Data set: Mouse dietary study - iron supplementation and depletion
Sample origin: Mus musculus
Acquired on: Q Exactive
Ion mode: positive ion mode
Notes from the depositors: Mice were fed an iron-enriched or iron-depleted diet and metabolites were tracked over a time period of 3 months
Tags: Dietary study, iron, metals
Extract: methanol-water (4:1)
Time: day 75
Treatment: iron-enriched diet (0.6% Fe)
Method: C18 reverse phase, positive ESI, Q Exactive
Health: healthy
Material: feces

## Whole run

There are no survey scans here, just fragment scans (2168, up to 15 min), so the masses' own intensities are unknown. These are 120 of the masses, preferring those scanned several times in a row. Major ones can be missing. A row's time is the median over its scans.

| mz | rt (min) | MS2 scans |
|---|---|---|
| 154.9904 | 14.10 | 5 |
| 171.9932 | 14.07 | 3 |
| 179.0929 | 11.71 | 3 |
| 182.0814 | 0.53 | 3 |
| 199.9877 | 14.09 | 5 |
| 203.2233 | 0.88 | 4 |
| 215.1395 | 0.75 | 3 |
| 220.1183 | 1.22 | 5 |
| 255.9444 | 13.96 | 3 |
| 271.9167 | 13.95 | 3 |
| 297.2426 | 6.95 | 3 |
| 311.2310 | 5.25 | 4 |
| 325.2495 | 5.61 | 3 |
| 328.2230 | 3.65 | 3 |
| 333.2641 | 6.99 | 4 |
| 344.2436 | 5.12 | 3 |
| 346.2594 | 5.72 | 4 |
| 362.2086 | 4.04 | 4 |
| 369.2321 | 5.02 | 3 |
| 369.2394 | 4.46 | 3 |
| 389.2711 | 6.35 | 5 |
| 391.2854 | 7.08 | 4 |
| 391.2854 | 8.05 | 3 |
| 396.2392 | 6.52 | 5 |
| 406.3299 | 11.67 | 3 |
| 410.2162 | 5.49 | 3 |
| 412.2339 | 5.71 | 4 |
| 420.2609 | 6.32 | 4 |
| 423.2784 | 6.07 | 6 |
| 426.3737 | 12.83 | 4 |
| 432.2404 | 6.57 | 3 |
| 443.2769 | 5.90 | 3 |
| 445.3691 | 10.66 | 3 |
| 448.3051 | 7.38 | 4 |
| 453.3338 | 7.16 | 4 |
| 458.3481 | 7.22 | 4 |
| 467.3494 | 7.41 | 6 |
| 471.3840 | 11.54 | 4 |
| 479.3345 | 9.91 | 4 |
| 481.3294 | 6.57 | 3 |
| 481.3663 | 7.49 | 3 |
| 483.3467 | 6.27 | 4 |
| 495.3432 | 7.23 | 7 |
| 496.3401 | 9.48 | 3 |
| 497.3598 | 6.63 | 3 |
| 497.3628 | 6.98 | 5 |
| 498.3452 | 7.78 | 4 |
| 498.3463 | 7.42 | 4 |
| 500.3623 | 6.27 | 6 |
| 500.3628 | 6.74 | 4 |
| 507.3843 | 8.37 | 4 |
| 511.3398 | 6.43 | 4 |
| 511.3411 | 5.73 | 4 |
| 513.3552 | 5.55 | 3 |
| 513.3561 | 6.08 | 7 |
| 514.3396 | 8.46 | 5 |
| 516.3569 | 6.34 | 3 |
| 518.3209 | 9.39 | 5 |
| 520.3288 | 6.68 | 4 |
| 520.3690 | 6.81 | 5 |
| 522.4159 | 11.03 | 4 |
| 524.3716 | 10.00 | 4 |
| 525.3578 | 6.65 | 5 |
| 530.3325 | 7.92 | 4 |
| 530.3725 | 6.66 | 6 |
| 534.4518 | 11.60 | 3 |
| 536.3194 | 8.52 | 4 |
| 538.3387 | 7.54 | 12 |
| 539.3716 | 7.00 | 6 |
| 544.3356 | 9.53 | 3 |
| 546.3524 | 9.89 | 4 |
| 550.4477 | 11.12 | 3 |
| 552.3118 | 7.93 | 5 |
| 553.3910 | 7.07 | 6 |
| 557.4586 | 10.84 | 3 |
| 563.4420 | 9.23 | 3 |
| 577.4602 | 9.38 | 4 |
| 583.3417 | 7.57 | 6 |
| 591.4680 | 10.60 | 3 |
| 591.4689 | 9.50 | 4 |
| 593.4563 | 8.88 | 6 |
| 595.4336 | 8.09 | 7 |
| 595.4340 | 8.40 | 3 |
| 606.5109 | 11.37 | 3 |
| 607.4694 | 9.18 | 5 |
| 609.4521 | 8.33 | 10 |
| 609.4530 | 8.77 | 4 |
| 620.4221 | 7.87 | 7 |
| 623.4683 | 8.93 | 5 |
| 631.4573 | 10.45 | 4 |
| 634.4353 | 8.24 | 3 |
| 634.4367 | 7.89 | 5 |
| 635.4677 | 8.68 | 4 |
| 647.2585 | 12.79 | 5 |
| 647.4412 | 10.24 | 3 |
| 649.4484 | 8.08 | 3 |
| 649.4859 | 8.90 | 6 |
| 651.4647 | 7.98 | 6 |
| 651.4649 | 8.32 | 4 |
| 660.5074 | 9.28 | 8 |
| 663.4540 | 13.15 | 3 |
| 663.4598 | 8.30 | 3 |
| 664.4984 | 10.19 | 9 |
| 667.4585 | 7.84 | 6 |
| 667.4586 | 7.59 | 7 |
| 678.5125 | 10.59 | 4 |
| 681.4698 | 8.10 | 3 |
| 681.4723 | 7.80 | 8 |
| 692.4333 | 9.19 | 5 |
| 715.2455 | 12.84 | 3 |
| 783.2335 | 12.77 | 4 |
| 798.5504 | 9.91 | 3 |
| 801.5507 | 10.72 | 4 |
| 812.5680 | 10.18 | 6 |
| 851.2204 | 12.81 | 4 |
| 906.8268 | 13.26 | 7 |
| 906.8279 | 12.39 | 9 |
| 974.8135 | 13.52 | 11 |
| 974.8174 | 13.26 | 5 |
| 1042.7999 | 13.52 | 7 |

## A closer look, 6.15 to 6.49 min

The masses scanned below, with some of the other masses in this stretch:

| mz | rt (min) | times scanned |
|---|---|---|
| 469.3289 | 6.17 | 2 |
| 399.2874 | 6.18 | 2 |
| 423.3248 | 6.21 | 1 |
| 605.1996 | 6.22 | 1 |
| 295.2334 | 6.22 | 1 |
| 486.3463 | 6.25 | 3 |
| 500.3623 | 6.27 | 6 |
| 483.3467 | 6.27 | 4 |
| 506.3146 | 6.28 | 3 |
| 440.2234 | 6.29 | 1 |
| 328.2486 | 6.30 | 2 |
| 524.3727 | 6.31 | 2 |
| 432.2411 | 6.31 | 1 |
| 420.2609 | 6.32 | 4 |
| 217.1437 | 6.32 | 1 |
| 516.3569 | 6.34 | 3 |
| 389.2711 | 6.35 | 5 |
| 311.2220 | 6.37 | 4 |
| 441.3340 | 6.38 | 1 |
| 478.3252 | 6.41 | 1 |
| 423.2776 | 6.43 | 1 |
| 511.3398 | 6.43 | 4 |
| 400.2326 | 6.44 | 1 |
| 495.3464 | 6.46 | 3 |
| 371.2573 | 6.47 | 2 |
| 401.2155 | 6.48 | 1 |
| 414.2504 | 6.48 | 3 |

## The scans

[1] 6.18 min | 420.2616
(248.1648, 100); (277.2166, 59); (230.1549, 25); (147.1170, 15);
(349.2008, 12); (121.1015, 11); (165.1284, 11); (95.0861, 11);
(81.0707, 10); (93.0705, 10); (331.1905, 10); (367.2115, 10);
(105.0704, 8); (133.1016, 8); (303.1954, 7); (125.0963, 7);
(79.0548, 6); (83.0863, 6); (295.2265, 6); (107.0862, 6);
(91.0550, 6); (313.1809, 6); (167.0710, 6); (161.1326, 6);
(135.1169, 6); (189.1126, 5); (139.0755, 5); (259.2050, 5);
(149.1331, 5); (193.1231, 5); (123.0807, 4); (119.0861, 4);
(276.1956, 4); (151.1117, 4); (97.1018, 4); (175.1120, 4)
Formula candidates: C20H38NO8+ 0.09. Fragments with one fitting formula: 165.1284 C11H17O+, 161.1326 C12H17+, 147.1170 C11H15+, 135.1169 C10H15+, 133.1016 C10H13+, 121.1015 C9H13+, 107.0862 C8H11+, 105.0704 C8H9+, 95.0861 C7H11+, 93.0705 C7H9+, 91.0550 C7H7+, 83.0863 C6H11+, 81.0707 C6H9+, 79.0548 C6H7+.

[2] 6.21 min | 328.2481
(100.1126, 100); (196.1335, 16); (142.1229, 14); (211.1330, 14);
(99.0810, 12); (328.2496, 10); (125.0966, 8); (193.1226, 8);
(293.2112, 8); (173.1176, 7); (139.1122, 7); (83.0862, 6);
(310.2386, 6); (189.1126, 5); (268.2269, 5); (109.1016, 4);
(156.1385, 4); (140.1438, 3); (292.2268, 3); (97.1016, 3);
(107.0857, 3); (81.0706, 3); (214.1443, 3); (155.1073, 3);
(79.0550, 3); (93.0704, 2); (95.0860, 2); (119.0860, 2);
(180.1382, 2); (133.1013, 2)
The ion is C18H34NO4+.
Peak formulas, by exact mass: 83.0862 C6H11+; 99.0810 C6H11O+; 100.1126 C6H14N+; 109.1016 C8H13+; 125.0966 C8H13O+; 139.1122 C9H15O+ (C9H19NO3 lost); 142.1229 C8H16NO+ (C10H18O3 lost); 173.1176 C9H17O3+ (C9H17NO lost); 189.1126 C9H17O4+ (C9H17N lost); 196.1335 C11H18NO2+ (C7H16O2 lost); 211.1330 C12H19O3+ (C6H15NO lost); 268.2269 C16H30NO2+ (C2H4O2 lost); 293.2112 C18H29O3+ (H2O + NH3 lost); 310.2386 C18H32NO3+ (H2O lost); 328.2496 C18H34NO4+ precursor

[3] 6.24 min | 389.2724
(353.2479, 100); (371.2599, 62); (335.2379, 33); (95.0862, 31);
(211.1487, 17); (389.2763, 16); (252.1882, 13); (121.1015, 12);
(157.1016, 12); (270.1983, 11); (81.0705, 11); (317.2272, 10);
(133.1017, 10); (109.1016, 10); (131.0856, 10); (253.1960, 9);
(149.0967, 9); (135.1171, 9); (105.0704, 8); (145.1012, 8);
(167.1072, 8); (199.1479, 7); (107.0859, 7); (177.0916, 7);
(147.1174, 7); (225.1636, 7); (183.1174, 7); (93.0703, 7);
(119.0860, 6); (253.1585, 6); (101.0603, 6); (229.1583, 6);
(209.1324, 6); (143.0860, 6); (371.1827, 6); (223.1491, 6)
Fragments with one fitting formula: 157.1016 C12H13+, 149.0967 C10H13O+, 147.1174 C11H15+, 145.1012 C11H13+, 143.0860 C11H11+, 135.1171 C10H15+, 133.1017 C10H13+, 131.0856 C10H11+, 121.1015 C9H13+, 119.0860 C9H11+, 109.1016 C8H13+, 107.0859 C8H11+, 105.0704 C8H9+, 101.0603 C5H9O2+, 95.0862 C7H11+, 93.0703 C7H9+, 81.0705 C6H9+.

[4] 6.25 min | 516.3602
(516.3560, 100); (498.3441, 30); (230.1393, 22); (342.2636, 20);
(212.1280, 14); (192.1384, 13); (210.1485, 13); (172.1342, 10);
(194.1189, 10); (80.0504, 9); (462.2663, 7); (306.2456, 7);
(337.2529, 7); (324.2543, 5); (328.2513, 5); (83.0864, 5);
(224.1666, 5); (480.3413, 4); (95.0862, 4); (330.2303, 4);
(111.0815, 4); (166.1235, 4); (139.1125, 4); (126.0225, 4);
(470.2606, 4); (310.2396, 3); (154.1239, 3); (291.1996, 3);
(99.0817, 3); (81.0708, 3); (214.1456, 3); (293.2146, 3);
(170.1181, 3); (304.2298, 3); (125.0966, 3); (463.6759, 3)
Neutral losses: 2 H2O to 480.3413. Fragments with one fitting formula: 172.1342 C9H18NO2+, 166.1235 C10H16NO+, 154.1239 C9H16NO+, 139.1125 C9H15O+, 125.0966 C8H13O+, 111.0815 C7H11O+, 95.0862 C7H11+, 83.0864 C6H11+, 81.0708 C6H9+, 80.0504 C5H6N+.

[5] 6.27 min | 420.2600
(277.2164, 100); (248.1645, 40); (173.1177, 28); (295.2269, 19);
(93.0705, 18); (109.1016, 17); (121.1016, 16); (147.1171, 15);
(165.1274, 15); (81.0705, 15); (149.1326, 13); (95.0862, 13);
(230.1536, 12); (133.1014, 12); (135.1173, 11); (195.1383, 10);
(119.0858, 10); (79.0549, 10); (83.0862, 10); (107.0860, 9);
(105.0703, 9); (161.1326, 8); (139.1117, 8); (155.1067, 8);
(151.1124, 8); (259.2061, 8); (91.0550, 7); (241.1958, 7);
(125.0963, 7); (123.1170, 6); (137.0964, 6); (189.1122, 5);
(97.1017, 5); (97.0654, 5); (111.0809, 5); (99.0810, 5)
Ion formula probably C20H38NO8+. This scan alone may not settle the call.
Peak formulas, by exact mass: 79.0549 C6H7+; 81.0705 C6H9+; 83.0862 C6H11+; 91.0550 C7H7+; 93.0705 C7H9+; 95.0862 C7H11+; 97.0654 C6H9O+; 97.1017 C7H13+; 99.0810 C6H11O+; 105.0703 C8H9+; 107.0860 C8H11+; 109.1016 C8H13+; 111.0809 C7H11O+; 119.0858 C9H11+; 121.1016 C9H13+; 123.1170 C9H15+; 125.0963 C8H13O+; 133.1014 C10H13+; 135.1173 C10H15+; 137.0964 C9H13O+; 139.1117 C9H15O+; 147.1171 C11H15+; 149.1326 C11H17+; 151.1124 C10H15O+; 155.1067 C9H15O2+; 161.1326 C12H17+; 165.1274 C11H17O+; 173.1177 C9H17O3+; 189.1122 C9H17O4+; 195.1383 C12H19O2+; 241.1958 C18H25+; 259.2061 C18H27O+; 277.2164 C18H29O2+; 295.2269 C18H31O3+ (C2H7NO5 lost)
Chance of each structure for C20H34O8 [M+NH4]+: hexadecane-1,8,9,16-tetracarboxylic acid, O=C(O)CCCCCCCC(C(=O)O)C(CCCCCCCC(=O)O)C(=O)O 0.07; hexadecane-1,4,5,16-tetracarboxylic acid, O=C(O)CCCCCCCCCCCC(C(=O)O)C(CCCC(=O)O)C(=O)O 0.03; not listed 0.90

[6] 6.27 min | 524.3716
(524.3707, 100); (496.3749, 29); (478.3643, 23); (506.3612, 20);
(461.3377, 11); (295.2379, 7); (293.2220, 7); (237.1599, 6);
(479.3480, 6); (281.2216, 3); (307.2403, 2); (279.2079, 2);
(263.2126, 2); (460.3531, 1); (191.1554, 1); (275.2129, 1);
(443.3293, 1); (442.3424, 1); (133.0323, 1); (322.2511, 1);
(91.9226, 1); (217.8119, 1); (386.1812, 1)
Formula candidates: C28H50N3O6+ 0.24. Neutral losses: H2O to 506.3612.

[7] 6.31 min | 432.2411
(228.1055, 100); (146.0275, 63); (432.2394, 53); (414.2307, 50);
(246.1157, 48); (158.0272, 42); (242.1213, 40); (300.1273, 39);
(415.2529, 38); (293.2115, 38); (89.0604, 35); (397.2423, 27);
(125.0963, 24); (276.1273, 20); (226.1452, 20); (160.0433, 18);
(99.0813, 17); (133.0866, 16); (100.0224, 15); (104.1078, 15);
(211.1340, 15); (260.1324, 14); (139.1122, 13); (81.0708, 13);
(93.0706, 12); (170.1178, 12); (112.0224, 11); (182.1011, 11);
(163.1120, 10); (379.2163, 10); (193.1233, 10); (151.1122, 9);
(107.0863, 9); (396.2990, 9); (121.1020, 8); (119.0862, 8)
Likely formula C21H37NO6S ([M+H]+, ion C21H38NO6S+). This scan alone may not settle the call.
Peak formulas, by exact mass: 81.0708 C6H9+; 93.0706 C7H9+; 99.0813 C6H11O+; 100.0224 C4H6NS+; 104.1078 C5H14NO+; 107.0863 C8H11+; 112.0224 C5H6NS+; 119.0862 C9H11+; 121.1020 C9H13+; 125.0963 C8H13O+; 139.1122 C9H15O+; 146.0275 C5H8NO2S+; 151.1122 C10H15O+; 158.0272 C6H8NO2S+; 160.0433 C6H10NO2S+; 163.1120 C11H15O+; 170.1178 C9H16NO2+; 182.1011 C10H16NS+; 193.1233 C12H17O2+; 211.1340 C12H19O3+; 226.1452 C12H20NO3+; 228.1055 C11H18NO2S+; 242.1213 C12H20NO2S+ (C9H18O4 lost); 246.1157 C11H20NO3S+ (C10H18O3 lost); 260.1324 C12H22NO3S+ (C9H16O3 lost); 276.1273 C12H22NO4S+ (C9H16O2 lost); 293.2115 C18H29O3+ (C3H9NO3S lost); 300.1273 C14H22NO4S+ (C7H16O2 lost); 379.2163 C18H35O6S+ (C3H3N lost); 414.2307 C21H36NO5S+ (H2O lost); 432.2394 C21H38NO6S+ precursor

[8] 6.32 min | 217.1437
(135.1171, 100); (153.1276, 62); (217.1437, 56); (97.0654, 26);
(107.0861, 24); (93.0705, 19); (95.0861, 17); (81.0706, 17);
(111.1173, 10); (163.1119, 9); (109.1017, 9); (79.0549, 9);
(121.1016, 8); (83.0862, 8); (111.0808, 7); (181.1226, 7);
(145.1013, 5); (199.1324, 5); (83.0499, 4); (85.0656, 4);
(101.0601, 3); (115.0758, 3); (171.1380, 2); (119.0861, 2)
[M+H]+ of C11H20O4, probably Undecanedioic acid, O=C(O)CCCCCCCCCC(=O)O.
Peak formulas, by exact mass: 79.0549 C6H7+; 81.0706 C6H9+ (C5H12O4 lost); 83.0499 C5H7O+ (C6H14O3 lost); 83.0862 C6H11+ (C5H10O4 lost); 85.0656 C5H9O+ (C6H12O3 lost); 93.0705 C7H9+; 95.0861 C7H11+ (C4H10O4 lost); 97.0654 C6H9O+ (C5H12O3 lost); 107.0861 C8H11+; 109.1017 C8H13+ (C3H8O4 lost); 111.0808 C7H11O+ (C4H10O3 lost); 111.1173 C8H15+ (C3H6O4 lost); 121.1016 C9H13+; 135.1171 C10H15+; 145.1013 C11H13+; 153.1276 C10H17O+ (CH2O2 + H2O lost); 163.1119 C11H15O+ (3 H2O lost); 181.1226 C11H17O2+ (2 H2O lost); 217.1437 C11H21O4+ precursor
Chance of each structure for C11H20O4 [M+H]+: Undecanedioic acid, O=C(O)CCCCCCCCCC(=O)O 0.75; not listed 0.25

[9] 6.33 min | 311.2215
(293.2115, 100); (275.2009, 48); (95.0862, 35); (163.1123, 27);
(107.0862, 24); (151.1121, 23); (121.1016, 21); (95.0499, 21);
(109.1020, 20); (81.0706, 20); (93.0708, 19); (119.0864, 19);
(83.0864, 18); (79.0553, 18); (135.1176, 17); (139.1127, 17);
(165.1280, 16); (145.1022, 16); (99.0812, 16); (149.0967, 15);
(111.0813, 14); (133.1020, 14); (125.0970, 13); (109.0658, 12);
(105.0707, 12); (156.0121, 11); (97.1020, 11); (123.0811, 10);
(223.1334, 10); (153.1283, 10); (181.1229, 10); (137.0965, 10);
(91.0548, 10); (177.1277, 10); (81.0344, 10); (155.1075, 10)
The ion is C18H31O4+.
Peak formulas, by exact mass: 79.0553 C6H7+; 81.0344 C5H5O+; 81.0706 C6H9+; 83.0864 C6H11+; 91.0548 C7H7+; 93.0708 C7H9+; 95.0499 C6H7O+; 95.0862 C7H11+; 97.1020 C7H13+; 99.0812 C6H11O+; 105.0707 C8H9+; 107.0862 C8H11+; 109.0658 C7H9O+; 109.1020 C8H13+; 111.0813 C7H11O+; 119.0864 C9H11+ (C9H20O4 lost); 121.1016 C9H13+ (C9H18O4 lost); 123.0811 C8H11O+ (C10H20O3 lost); 125.0970 C8H13O+ (C10H18O3 lost); 133.1020 C10H13+ (C8H18O4 lost); 135.1176 C10H15+ (C8H16O4 lost); 137.0965 C9H13O+ (C9H18O3 lost); 139.1127 C9H15O+ (C9H16O3 lost); 145.1022 C11H13+; 149.0967 C10H13O+ (C8H18O3 lost); 151.1121 C10H15O+ (C8H16O3 lost); 153.1283 C10H17O+ (C8H14O3 lost); 155.1075 C9H15O2+ (C9H16O2 lost); 163.1123 C11H15O+ (C7H16O3 lost); 165.1280 C11H17O+ (C7H14O3 lost); 177.1277 C12H17O+ (C6H14O3 lost); 181.1229 C11H17O2+ (C7H14O2 lost); 223.1334 C13H19O3+ (C5H12O lost); 275.2009 C18H27O2+ (2 H2O lost); 293.2115 C18H29O3+ (H2O lost)

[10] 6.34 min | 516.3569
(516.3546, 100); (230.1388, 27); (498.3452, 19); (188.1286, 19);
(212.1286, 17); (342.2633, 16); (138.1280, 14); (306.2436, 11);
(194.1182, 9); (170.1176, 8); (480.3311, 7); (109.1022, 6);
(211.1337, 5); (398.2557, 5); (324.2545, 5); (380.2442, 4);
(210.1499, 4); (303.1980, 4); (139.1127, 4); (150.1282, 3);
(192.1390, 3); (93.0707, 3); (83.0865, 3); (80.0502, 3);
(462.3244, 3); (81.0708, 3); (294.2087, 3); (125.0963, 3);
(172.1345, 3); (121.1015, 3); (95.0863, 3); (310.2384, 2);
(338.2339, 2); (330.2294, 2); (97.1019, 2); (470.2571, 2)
Ion formula probably C27H50NO8+.
Peak formulas, by exact mass: 80.0502 C5H6N+; 81.0708 C6H9+; 83.0865 C6H11+; 93.0707 C7H9+; 95.0863 C7H11+; 97.1019 C7H13+; 109.1022 C8H13+; 121.1015 C9H13+; 125.0963 C8H13O+; 138.1280 C9H16N+; 139.1127 C9H15O+; 150.1282 C10H16N+; 170.1176 C9H16NO2+; 172.1345 C9H18NO2+; 188.1286 C9H18NO3+; 192.1390 C12H18NO+; 194.1182 C11H16NO2+; 210.1499 C12H20NO2+; 211.1337 C12H19O3+; 212.1286 C11H18NO3+; 230.1388 C11H20NO4+; 294.2087 C17H28NO3+; 306.2436 C19H32NO2+; 310.2384 C18H32NO3+; 324.2545 C19H34NO3+ (C8H16O5 lost); 330.2294 C17H32NO5+ (C10H18O3 lost); 338.2339 C19H32NO4+ (C8H18O4 lost); 398.2557 C21H36NO6+ (C6H14O2 lost); 462.3244 C27H44NO5+ (3 H2O lost); 498.3452 C27H48NO7+ (H2O lost); 516.3546 C27H50NO8+ precursor

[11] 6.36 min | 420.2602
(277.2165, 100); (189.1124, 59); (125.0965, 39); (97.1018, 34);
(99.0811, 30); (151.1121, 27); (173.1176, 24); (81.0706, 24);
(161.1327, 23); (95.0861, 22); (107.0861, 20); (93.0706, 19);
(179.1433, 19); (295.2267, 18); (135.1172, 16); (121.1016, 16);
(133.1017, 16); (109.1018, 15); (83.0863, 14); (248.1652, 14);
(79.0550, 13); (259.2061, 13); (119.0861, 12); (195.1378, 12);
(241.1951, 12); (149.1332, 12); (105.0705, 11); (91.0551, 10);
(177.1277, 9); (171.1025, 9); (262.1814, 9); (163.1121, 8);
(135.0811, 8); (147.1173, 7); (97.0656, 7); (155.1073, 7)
Likely formula C20H34O8 ([M+NH4]+, ion C20H38NO8+). This scan alone may not settle the call.
Peak formulas, by exact mass: 79.0550 C6H7+; 81.0706 C6H9+; 83.0863 C6H11+; 91.0551 C7H7+; 93.0706 C7H9+; 95.0861 C7H11+; 97.0656 C6H9O+; 97.1018 C7H13+; 99.0811 C6H11O+; 105.0705 C8H9+; 107.0861 C8H11+; 109.1018 C8H13+; 119.0861 C9H11+; 121.1016 C9H13+; 125.0965 C8H13O+; 133.1017 C10H13+; 135.0811 C9H11O+; 135.1172 C10H15+; 147.1173 C11H15+; 149.1332 C11H17+; 151.1121 C10H15O+; 155.1073 C9H15O2+; 161.1327 C12H17+; 163.1121 C11H15O+; 171.1025 C9H15O3+; 173.1176 C9H17O3+; 177.1277 C12H17O+; 179.1433 C12H19O+; 189.1124 C9H17O4+; 195.1378 C12H19O2+; 241.1951 C18H25+; 259.2061 C18H27O+; 277.2165 C18H29O2+; 295.2267 C18H31O3+ (C2H7NO5 lost)
Chance of each structure for C20H34O8 [M+NH4]+: hexadecane-1,8,9,16-tetracarboxylic acid, O=C(O)CCCCCCCC(C(=O)O)C(CCCCCCCC(=O)O)C(=O)O 0.08; hexadecane-1,4,5,16-tetracarboxylic acid, O=C(O)CCCCCCCCCCCC(C(=O)O)C(CCCC(=O)O)C(=O)O 0.03; hexadecane-1,7,10,16-tetracarboxylic acid, O=C(O)CCCCCCC(CCC(CCCCCCC(=O)O)C(=O)O)C(=O)O 0.03; not listed 0.86

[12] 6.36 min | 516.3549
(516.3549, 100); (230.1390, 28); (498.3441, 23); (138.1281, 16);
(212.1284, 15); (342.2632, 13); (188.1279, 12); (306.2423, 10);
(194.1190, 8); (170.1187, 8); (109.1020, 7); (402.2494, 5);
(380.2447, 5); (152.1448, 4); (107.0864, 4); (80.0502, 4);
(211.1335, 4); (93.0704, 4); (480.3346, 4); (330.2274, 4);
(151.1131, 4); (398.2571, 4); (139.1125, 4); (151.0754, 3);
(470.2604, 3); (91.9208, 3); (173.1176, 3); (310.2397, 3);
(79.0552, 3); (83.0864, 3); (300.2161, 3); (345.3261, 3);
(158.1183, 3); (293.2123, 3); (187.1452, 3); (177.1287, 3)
Ion formula probably C27H50NO8+.
Peak formulas, by exact mass: 79.0552 C6H7+; 80.0502 C5H6N+; 83.0864 C6H11+; 93.0704 C7H9+; 107.0864 C8H11+; 109.1020 C8H13+; 138.1281 C9H16N+; 139.1125 C9H15O+; 151.0754 C9H11O2+; 151.1131 C10H15O+; 152.1448 C10H18N+; 158.1183 C8H16NO2+; 170.1187 C9H16NO2+; 173.1176 C9H17O3+; 177.1287 C12H17O+; 188.1279 C9H18NO3+; 194.1190 C11H16NO2+; 211.1335 C12H19O3+; 212.1284 C11H18NO3+; 230.1390 C11H20NO4+; 293.2123 C18H29O3+; 310.2397 C18H32NO3+; 330.2274 C17H32NO5+ (C10H18O3 lost); 398.2571 C21H36NO6+ (C6H14O2 lost); 402.2494 C20H36NO7+ (C7H14O lost); 480.3346 C27H46NO6+ (2 H2O lost); 498.3441 C27H48NO7+ (H2O lost); 516.3549 C27H50NO8+ precursor

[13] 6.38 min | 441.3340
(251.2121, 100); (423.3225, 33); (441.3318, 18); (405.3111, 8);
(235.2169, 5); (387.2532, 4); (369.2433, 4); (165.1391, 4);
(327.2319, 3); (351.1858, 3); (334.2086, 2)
Formula candidates: C24H45N2O5+ 0.84. Top candidate: [M+H]+ of C24H44N2O5. If C24H45N2O5+: peaks explained: 423.3225 C24H43N2O4+, 405.3111 C24H41N2O3+, 251.2121 C15H27N2O+, 235.2169 C15H27N2+, 165.1391 C10H17N2+.

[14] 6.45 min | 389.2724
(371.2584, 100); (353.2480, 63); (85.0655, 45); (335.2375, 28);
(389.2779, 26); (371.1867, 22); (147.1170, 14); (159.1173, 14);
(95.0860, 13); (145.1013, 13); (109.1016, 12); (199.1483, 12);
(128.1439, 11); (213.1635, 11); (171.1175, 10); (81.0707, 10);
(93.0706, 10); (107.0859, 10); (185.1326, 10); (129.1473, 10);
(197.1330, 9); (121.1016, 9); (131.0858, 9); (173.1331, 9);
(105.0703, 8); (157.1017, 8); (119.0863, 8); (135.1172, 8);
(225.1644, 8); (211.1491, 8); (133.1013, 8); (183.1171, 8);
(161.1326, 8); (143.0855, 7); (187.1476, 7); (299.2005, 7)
Fragments with one fitting formula: 173.1331 C13H17+, 171.1175 C13H15+, 161.1326 C12H17+, 159.1173 C12H15+, 157.1017 C12H13+, 147.1170 C11H15+, 145.1013 C11H13+, 143.0855 C11H11+, 135.1172 C10H15+, 133.1013 C10H13+, 131.0858 C10H11+, 128.1439 C8H18N+, 121.1016 C9H13+, 119.0863 C9H11+, 109.1016 C8H13+, 107.0859 C8H11+, 105.0703 C8H9+, 95.0860 C7H11+, 93.0706 C7H9+, 85.0655 C5H9O+, 81.0707 C6H9+.

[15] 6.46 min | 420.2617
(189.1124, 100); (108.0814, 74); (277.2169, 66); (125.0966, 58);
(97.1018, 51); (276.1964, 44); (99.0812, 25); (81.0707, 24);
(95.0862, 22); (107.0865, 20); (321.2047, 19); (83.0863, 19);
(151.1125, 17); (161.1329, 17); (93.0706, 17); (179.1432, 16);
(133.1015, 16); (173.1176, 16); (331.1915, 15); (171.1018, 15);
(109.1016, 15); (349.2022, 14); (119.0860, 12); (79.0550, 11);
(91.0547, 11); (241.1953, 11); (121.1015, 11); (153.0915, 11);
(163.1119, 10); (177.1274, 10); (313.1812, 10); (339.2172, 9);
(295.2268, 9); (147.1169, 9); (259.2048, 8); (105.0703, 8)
Ion formula probably C20H38NO8+. This scan alone may not settle the call.
Peak formulas, by exact mass: 79.0550 C6H7+; 81.0707 C6H9+; 83.0863 C6H11+; 91.0547 C7H7+; 93.0706 C7H9+; 95.0862 C7H11+; 97.1018 C7H13+; 99.0812 C6H11O+; 105.0703 C8H9+; 107.0865 C8H11+; 109.1016 C8H13+; 119.0860 C9H11+; 121.1015 C9H13+; 125.0966 C8H13O+; 133.1015 C10H13+; 147.1169 C11H15+; 151.1125 C10H15O+; 153.0915 C9H13O2+; 161.1329 C12H17+; 163.1119 C11H15O+; 171.1018 C9H15O3+; 173.1176 C9H17O3+; 177.1274 C12H17O+; 179.1432 C12H19O+; 189.1124 C9H17O4+; 241.1953 C18H25+; 276.1964 C17H26NO2+; 277.2169 C18H29O2+; 295.2268 C18H31O3+ (C2H7NO5 lost); 331.1915 C20H27O4+; 339.2172 C19H31O5+; 349.2022 C20H29O5+

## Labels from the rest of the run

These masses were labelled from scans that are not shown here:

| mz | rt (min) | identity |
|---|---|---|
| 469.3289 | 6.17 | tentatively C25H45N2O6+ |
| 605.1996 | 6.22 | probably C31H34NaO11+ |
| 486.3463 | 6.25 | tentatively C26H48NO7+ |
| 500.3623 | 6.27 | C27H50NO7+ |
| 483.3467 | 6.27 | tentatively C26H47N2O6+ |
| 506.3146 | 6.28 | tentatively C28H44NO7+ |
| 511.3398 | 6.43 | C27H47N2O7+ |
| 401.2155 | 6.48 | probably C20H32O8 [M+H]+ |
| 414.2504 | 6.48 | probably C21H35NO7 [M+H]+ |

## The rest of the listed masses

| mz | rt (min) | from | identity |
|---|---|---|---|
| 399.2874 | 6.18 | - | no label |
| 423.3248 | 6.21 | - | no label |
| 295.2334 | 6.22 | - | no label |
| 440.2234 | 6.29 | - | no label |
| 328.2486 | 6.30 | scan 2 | C18H34NO4+ |
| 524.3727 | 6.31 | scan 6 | no label |
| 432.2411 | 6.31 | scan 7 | probably C21H37NO6S [M+H]+ |
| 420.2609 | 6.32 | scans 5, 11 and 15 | probably C20H34O8 [M+NH4]+ |
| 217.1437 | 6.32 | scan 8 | likely Undecanedioic acid, C11H20O4 [M+H]+ |
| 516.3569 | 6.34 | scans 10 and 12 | tentatively C27H50NO8+ |
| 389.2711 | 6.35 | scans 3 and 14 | no label |
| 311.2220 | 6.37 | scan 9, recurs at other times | C18H31O4+ (perhaps background, or a peak's tail) |
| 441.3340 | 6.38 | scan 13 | no label |
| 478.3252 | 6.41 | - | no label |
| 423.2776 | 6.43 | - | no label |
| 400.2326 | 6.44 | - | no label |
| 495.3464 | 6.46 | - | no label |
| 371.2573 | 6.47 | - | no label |